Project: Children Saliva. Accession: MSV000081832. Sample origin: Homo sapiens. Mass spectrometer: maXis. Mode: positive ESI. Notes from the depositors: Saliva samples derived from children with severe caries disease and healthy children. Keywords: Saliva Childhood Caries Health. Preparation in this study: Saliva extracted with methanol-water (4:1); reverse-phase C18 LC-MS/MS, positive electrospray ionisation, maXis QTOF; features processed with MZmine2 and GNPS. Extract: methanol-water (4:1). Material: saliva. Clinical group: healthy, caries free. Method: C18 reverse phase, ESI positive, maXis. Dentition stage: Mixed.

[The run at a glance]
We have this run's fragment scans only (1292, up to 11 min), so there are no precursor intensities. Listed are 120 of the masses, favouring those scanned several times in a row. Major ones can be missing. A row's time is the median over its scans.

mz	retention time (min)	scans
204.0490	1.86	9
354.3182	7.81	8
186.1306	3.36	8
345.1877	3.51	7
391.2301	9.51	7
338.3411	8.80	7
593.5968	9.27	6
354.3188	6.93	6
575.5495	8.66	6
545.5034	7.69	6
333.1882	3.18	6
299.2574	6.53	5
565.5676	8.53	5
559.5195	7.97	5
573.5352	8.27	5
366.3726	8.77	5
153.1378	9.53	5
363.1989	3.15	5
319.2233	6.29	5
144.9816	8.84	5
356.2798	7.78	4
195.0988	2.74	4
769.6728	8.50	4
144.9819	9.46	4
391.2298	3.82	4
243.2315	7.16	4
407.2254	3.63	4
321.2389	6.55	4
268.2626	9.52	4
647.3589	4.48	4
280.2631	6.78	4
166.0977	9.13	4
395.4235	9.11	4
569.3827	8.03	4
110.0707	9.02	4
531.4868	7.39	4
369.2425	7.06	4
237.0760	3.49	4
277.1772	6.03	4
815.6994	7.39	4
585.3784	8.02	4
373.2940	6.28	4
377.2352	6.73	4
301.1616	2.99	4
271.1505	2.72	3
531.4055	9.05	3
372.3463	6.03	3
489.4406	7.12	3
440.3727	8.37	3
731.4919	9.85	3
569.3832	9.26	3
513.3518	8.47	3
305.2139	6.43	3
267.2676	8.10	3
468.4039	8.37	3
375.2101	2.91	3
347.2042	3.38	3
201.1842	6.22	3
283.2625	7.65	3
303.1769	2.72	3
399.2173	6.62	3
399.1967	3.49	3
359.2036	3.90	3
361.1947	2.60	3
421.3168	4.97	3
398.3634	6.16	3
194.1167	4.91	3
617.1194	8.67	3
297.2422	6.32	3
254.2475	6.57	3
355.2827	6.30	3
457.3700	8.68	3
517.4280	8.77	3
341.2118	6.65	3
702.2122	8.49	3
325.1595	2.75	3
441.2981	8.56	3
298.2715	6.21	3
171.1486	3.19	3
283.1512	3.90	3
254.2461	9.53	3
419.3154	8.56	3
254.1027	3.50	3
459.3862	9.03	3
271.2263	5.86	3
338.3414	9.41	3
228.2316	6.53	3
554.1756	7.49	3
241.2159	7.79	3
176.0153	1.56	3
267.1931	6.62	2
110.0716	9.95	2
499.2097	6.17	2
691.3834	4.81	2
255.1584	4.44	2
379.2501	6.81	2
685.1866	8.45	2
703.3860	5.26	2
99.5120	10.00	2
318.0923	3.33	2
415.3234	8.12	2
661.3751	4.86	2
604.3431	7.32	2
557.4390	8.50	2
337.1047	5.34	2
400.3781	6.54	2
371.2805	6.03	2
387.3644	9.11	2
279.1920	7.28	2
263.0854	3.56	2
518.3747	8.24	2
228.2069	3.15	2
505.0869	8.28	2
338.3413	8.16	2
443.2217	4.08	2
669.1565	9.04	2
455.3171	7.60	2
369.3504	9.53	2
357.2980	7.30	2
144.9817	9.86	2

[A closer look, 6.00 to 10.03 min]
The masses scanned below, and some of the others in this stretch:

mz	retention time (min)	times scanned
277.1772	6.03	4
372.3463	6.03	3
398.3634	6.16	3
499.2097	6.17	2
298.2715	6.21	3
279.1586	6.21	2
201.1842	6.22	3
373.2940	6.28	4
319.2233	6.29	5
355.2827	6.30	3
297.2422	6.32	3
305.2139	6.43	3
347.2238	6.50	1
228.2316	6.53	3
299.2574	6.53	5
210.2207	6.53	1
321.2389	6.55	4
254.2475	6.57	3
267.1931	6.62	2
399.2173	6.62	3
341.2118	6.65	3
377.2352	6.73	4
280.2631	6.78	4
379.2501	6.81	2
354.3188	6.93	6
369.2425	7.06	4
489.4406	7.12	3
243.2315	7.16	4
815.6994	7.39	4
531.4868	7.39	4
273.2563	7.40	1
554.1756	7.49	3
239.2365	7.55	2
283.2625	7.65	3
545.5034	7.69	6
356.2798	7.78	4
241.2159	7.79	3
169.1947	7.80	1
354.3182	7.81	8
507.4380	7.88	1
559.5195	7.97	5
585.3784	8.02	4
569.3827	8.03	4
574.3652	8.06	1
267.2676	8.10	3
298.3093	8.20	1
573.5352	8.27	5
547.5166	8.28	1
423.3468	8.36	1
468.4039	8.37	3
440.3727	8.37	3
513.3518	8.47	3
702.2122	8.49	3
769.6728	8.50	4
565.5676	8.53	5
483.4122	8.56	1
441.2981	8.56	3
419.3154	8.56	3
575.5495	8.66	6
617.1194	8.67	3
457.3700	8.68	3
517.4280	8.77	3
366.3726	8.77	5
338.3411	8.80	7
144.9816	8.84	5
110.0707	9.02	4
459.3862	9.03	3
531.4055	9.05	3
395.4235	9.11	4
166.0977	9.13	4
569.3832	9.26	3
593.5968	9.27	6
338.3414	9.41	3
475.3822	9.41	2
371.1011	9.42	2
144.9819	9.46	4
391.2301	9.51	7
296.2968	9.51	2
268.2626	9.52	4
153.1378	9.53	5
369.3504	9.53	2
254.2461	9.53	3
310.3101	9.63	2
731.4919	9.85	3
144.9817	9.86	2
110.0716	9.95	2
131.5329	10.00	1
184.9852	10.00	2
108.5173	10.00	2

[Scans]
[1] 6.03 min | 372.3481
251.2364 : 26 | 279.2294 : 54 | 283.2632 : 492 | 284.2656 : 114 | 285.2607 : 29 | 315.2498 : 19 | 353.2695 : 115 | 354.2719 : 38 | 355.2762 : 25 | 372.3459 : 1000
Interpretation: Composition C22H46NO3+; not identified further.
Fragment ions:
m/z 283.2632 C18H35O2+ loss of C4H11NO
m/z 372.3459 C22H46NO3+ (precursor)

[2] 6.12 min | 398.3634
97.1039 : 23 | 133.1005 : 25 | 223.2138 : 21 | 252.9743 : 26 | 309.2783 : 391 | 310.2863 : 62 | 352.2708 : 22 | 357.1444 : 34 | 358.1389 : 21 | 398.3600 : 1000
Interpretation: Composition C24H48NO3+; not identified further.
Fragment ions:
m/z 133.1005 C10H13+
m/z 309.2783 C20H37O2+ loss of C4H11NO
m/z 398.3600 C24H48NO3+ (precursor)

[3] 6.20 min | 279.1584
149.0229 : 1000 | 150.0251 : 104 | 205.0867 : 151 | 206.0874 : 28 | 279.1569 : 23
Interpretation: Composition C16H23O4+; not identified further. Class: Benzene and substituted derivatives.
Fragment ions:
m/z 149.0229 C8H5O3+ loss of C8H18O
m/z 205.0867 C12H13O3+ loss of C4H10O
m/z 279.1569 C16H23O4+ (precursor)

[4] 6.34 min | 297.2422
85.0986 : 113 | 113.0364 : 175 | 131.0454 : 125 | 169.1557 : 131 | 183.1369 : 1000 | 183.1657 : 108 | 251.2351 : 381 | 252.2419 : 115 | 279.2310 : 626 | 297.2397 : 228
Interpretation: Composition C18H33O3+; not identified further.
Fragment ions:
m/z 183.1369 C11H19O2+ loss of C7H14O
m/z 251.2351 C17H31O+ loss of CH2O2
m/z 279.2310 C18H31O2+ loss of H2O
m/z 297.2397 C18H33O3+ (precursor)

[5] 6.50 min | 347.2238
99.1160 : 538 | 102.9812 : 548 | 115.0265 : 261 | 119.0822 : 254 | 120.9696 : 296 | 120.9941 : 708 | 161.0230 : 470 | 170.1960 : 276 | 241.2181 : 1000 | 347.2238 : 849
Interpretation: Tentative composition C18H35O4S+. This scan alone may not settle the call. Some main peaks are unassigned, so the spectrum may be mixed.

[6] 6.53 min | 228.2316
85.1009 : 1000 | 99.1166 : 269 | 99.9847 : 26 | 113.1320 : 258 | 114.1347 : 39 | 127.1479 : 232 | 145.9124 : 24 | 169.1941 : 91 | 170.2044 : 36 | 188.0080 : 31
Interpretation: Composition C14H30NO+; not identified further.
Fragment ions:
m/z 85.1009 C6H13+ loss of C8H17NO
m/z 99.1166 C7H15+ loss of C7H15NO
m/z 113.1320 C8H17+ loss of C6H13NO
m/z 127.1479 C9H19+ loss of C5H11NO
m/z 169.1941 C12H25+ loss of C2H5NO

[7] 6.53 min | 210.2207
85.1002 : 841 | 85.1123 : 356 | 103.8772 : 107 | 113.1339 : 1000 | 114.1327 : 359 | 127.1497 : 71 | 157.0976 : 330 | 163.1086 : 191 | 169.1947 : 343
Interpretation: Tentative composition C14H28N+. This ion alone may not settle the call.

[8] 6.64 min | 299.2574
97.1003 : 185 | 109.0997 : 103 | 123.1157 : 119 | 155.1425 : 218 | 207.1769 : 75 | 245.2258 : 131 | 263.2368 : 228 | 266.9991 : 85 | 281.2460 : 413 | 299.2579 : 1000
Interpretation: Composition C18H35O3+; not identified further.
Fragment ions:
m/z 97.1003 C7H13+
m/z 123.1157 C9H15+ loss of C9H20O3
m/z 155.1425 C10H19O+ loss of C8H16O2
m/z 245.2258 C18H29+ loss of 3 H2O
m/z 263.2368 C18H31O+ loss of 2 H2O
m/z 281.2460 C18H33O2+ loss of H2O
m/z 299.2579 C18H35O3+ (precursor)

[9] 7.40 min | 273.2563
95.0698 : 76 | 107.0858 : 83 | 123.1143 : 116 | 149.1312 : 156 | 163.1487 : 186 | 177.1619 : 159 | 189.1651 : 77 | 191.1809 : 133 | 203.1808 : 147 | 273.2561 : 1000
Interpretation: Composition C20H33+; not identified further. This scan alone may not settle the call.

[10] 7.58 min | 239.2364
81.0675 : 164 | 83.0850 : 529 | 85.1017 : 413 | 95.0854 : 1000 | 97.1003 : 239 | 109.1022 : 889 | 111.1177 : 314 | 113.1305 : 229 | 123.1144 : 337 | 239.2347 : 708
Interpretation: Tentative formulas, best first: C16H31O+ 0.94. Under C16H31O+: assigned product ions: 111.1177 C8H15+, 109.1022 C8H13+, 97.1003 C7H13+, 95.0854 C7H11+, 85.1017 C6H13+, 83.0850 C6H11+. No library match.

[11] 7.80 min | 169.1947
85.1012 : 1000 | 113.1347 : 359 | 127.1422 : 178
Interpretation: Composition C12H25+; not identified further.
Fragment ions:
m/z 85.1012 C6H13+ loss of C6H12

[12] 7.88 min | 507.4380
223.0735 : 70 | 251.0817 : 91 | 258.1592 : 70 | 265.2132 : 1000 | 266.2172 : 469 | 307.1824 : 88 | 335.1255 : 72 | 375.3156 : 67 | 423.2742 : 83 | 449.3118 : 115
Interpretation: Tentative composition C30H60NaO4+. This ion alone may not settle the call.
Fragment ions:
m/z 265.2132 C15H30NaO2+

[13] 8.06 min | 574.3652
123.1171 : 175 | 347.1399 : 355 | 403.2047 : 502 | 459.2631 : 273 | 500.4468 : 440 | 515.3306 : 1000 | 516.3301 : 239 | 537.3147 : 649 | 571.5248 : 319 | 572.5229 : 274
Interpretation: Fragments with one fitting formula: 123.1171 C9H15+. No formula scored well. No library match.

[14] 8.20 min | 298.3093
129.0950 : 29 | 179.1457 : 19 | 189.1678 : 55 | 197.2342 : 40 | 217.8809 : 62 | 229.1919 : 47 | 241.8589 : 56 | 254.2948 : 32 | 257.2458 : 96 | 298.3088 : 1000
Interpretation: Tentative composition C19H40NO+. This scan alone may not settle the call.

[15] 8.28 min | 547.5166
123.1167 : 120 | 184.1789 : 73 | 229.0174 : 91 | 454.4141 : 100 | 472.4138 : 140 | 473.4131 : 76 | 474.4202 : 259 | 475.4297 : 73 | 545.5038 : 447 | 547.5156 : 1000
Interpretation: Fragments with one fitting formula: 123.1167 C9H15+. Tentative formulas, best first: C35H67N2O2+ 0.10. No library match.

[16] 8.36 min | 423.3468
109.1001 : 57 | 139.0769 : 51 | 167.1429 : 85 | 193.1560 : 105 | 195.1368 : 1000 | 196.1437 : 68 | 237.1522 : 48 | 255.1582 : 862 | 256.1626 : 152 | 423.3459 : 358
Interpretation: Composition C26H47O4+; not identified further. This ion alone may not settle the call.
Fragment ions:
m/z 109.1001 C8H13+
m/z 167.1429 C11H19O+
m/z 195.1368 C12H19O2+
m/z 255.1582 C14H23O4+ loss of C12H24
m/z 423.3459 C26H47O4+ (precursor)

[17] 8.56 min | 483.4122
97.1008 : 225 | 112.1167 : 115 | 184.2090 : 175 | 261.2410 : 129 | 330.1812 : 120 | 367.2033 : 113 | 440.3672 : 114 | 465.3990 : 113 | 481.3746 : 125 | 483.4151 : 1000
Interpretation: Mass differences fit H2O to 465.3990. Fragments with one fitting formula: 97.1008 C7H13+. No formula scored well. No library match.

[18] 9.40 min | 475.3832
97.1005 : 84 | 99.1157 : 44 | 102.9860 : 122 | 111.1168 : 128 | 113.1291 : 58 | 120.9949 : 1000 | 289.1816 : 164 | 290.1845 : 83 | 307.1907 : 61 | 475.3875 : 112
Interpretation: Fragments with one fitting formula: 111.1168 C8H15+, 97.1005 C7H13+. No formula scored well. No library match.

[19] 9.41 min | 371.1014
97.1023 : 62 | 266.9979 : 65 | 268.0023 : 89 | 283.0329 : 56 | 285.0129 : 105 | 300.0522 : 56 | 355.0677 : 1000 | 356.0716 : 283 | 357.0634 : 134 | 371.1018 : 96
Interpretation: Reads as siloxane background ion.

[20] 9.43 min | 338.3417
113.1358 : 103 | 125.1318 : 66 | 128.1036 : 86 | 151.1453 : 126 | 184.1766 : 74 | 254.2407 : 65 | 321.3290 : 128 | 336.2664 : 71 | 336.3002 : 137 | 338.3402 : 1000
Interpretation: Tentative composition C22H44NO+. This scan alone may not settle the call.

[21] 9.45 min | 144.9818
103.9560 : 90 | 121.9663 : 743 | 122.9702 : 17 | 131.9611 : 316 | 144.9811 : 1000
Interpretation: Reads as inorganic or metal-containing ion.

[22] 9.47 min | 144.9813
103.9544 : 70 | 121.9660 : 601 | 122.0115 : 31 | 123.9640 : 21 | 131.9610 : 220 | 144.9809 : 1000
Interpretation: Reads as inorganic or metal-containing ion.

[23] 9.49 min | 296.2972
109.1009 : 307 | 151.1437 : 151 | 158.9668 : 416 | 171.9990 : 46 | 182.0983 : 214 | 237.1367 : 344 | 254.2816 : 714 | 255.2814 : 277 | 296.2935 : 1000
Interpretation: Tentative composition C19H38NO+. This scan alone may not settle the call. Some main peaks are unassigned, so the spectrum may be mixed.

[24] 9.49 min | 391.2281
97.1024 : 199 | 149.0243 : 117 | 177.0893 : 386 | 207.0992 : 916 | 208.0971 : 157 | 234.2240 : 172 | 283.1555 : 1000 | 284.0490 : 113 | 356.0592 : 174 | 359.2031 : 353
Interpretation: Composition C15H31N6O6+; not identified further. This scan alone may not settle the call.
Fragment ions:
m/z 149.0243 C8H5O3+
m/z 207.0992 C8H11N6O+
m/z 208.0971 C11H14NO3+
m/z 359.2031 C14H27N6O5+ loss of CH4O

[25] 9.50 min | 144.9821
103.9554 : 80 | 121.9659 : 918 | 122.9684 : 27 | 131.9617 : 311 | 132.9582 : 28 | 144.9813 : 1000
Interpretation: Probably not a sample metabolite as such: iron adduct ion, FeC3H7NO2+. This scan alone may not settle the call.

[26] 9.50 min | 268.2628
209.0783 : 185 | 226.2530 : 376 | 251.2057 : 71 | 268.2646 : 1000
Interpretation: Tentative composition C17H34NO+.
Fragment ions:
m/z 226.2530 C15H32N+ loss of C2H2O
m/z 268.2646 C17H34NO+ (precursor)

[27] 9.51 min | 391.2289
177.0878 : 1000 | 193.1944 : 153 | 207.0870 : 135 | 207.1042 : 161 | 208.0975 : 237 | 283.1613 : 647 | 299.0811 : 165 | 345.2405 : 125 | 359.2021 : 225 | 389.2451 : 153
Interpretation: Likely Hexa(methoxymethyl)melamine, COCN(COC)c1nc(N(COC)COC)nc(N(COC)COC)n1 (C15H30N6O6, [M+H]+).
Ranked candidates for C15H30N6O6 [M+H]+:
83% Hexa(methoxymethyl)melamine, COCN(COC)c1nc(N(COC)COC)nc(N(COC)COC)n1
17% not listed
Fragment ions:
m/z 208.0975 C11H14NO3+
m/z 283.1613 C9H23N4O6+ loss of C6H8N2
m/z 359.2021 C14H27N6O5+ loss of CH4O

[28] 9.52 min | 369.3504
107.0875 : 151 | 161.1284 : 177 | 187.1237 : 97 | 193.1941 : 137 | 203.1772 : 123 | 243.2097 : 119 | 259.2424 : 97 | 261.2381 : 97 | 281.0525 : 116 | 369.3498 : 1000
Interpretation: Composition C27H45+; not identified further. This scan alone may not settle the call.

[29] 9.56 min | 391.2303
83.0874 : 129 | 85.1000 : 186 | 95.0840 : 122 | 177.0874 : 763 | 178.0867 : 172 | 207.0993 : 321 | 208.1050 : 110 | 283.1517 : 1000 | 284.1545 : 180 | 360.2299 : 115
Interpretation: Likely Hexa(methoxymethyl)melamine, COCN(COC)c1nc(N(COC)COC)nc(N(COC)COC)n1 (C15H30N6O6, [M+H]+). Class: Organonitrogen compounds.
Ranked candidates for C15H30N6O6 [M+H]+:
83% Hexa(methoxymethyl)melamine, COCN(COC)c1nc(N(COC)COC)nc(N(COC)COC)n1
17% not listed
Fragment ions:
m/z 178.0867 C10H12NO2+
m/z 207.0993 C8H11N6O+
m/z 283.1517 C13H21N3O4+•

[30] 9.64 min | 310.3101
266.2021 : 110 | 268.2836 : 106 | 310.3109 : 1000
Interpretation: Tentative composition C20H40NO+. This scan alone may not settle the call.

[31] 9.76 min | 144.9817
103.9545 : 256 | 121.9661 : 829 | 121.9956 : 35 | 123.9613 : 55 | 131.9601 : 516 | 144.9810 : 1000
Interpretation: Probably not a sample metabolite as such: iron adduct ion, FeC3H7NO2+.

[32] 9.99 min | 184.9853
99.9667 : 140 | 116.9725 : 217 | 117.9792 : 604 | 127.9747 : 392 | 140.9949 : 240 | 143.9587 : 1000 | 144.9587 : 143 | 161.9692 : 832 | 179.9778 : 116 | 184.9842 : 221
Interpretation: Reads as inorganic or metal-containing ion.

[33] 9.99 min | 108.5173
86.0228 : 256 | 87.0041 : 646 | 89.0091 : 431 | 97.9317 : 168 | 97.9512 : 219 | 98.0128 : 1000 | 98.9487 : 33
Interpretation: Reads as inorganic or metal-containing ion. This scan alone may not settle the call.

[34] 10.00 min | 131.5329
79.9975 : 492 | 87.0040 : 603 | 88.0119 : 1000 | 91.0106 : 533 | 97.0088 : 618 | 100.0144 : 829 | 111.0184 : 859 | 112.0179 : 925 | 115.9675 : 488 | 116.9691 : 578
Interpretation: No formula scored well. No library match.

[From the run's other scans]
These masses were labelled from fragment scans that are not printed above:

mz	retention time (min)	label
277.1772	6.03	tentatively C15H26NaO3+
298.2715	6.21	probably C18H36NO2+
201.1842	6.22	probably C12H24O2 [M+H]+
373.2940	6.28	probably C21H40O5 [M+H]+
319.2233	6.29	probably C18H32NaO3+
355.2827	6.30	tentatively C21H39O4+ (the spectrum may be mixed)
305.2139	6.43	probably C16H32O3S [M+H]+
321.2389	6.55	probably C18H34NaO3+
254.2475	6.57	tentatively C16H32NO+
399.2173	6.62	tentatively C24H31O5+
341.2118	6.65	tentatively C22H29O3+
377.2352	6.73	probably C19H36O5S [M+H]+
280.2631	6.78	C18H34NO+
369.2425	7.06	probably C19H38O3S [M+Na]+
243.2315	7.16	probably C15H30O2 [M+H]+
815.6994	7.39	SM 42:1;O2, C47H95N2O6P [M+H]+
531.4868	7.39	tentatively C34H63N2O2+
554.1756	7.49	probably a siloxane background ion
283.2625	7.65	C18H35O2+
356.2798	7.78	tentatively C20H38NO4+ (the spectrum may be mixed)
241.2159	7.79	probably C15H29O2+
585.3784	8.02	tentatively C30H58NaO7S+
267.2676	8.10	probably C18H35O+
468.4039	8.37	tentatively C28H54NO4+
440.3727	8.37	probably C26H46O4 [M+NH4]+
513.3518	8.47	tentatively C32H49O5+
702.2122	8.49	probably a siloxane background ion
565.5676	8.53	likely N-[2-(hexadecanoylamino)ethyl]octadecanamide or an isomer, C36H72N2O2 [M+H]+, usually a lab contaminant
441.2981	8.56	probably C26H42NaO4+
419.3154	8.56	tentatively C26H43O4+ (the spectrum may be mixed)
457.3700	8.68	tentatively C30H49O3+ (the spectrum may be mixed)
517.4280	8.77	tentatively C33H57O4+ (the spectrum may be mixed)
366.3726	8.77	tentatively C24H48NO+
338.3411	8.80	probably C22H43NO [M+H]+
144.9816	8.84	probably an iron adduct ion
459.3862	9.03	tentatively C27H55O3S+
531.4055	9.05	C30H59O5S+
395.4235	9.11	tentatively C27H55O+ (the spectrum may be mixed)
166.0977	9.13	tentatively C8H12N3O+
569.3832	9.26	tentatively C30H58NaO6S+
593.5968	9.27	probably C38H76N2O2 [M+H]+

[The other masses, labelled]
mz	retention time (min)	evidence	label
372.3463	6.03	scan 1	C22H46NO3+
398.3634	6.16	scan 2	C24H48NO3+
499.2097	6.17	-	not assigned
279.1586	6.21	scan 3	C16H23O4+
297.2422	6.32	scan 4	C18H33O3+
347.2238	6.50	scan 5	tentatively C18H35O4S+ (the spectrum may be mixed)
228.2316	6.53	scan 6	C14H30NO+
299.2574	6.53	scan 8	C18H35O3+
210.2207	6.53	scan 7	tentatively C14H28N+
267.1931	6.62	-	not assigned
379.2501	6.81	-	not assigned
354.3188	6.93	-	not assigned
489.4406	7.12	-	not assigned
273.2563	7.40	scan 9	probably C20H33+
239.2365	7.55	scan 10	not assigned
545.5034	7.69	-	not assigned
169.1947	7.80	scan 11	C12H25+
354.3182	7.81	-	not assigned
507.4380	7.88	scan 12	tentatively C30H60NaO4+
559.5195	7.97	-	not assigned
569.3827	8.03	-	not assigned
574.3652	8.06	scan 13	not assigned
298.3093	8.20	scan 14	tentatively C19H40NO+
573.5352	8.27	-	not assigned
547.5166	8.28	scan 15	not assigned
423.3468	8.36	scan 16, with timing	probably [M+H]+ of the molecule that gives 440.3727 (C26H46O4)
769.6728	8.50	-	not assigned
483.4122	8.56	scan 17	not assigned
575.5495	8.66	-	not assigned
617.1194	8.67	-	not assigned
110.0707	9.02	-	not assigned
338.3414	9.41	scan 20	tentatively C22H44NO+
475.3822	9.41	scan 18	not assigned
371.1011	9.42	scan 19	probably a siloxane background ion
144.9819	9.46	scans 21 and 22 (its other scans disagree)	probably an inorganic or metal-containing ion
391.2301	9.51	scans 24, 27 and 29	likely Hexa(methoxymethyl)melamine, C15H30N6O6 [M+H]+, usually a lab contaminant
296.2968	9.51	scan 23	tentatively C19H38NO+ (the spectrum may be mixed)
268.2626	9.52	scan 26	tentatively C17H34NO+
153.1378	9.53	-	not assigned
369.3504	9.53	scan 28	probably C27H45+
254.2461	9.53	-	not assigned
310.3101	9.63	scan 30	tentatively C20H40NO+
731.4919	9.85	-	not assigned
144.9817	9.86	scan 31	probably an iron adduct ion
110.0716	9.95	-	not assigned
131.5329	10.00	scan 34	not assigned
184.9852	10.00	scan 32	probably an inorganic or metal-containing ion
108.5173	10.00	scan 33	probably an inorganic or metal-containing ion

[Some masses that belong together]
- At 8.37 min, 2 masses probably come from one molecule, C26H46O4: 440.3727 [M+NH4]+ and 423.3468 [M+H]+.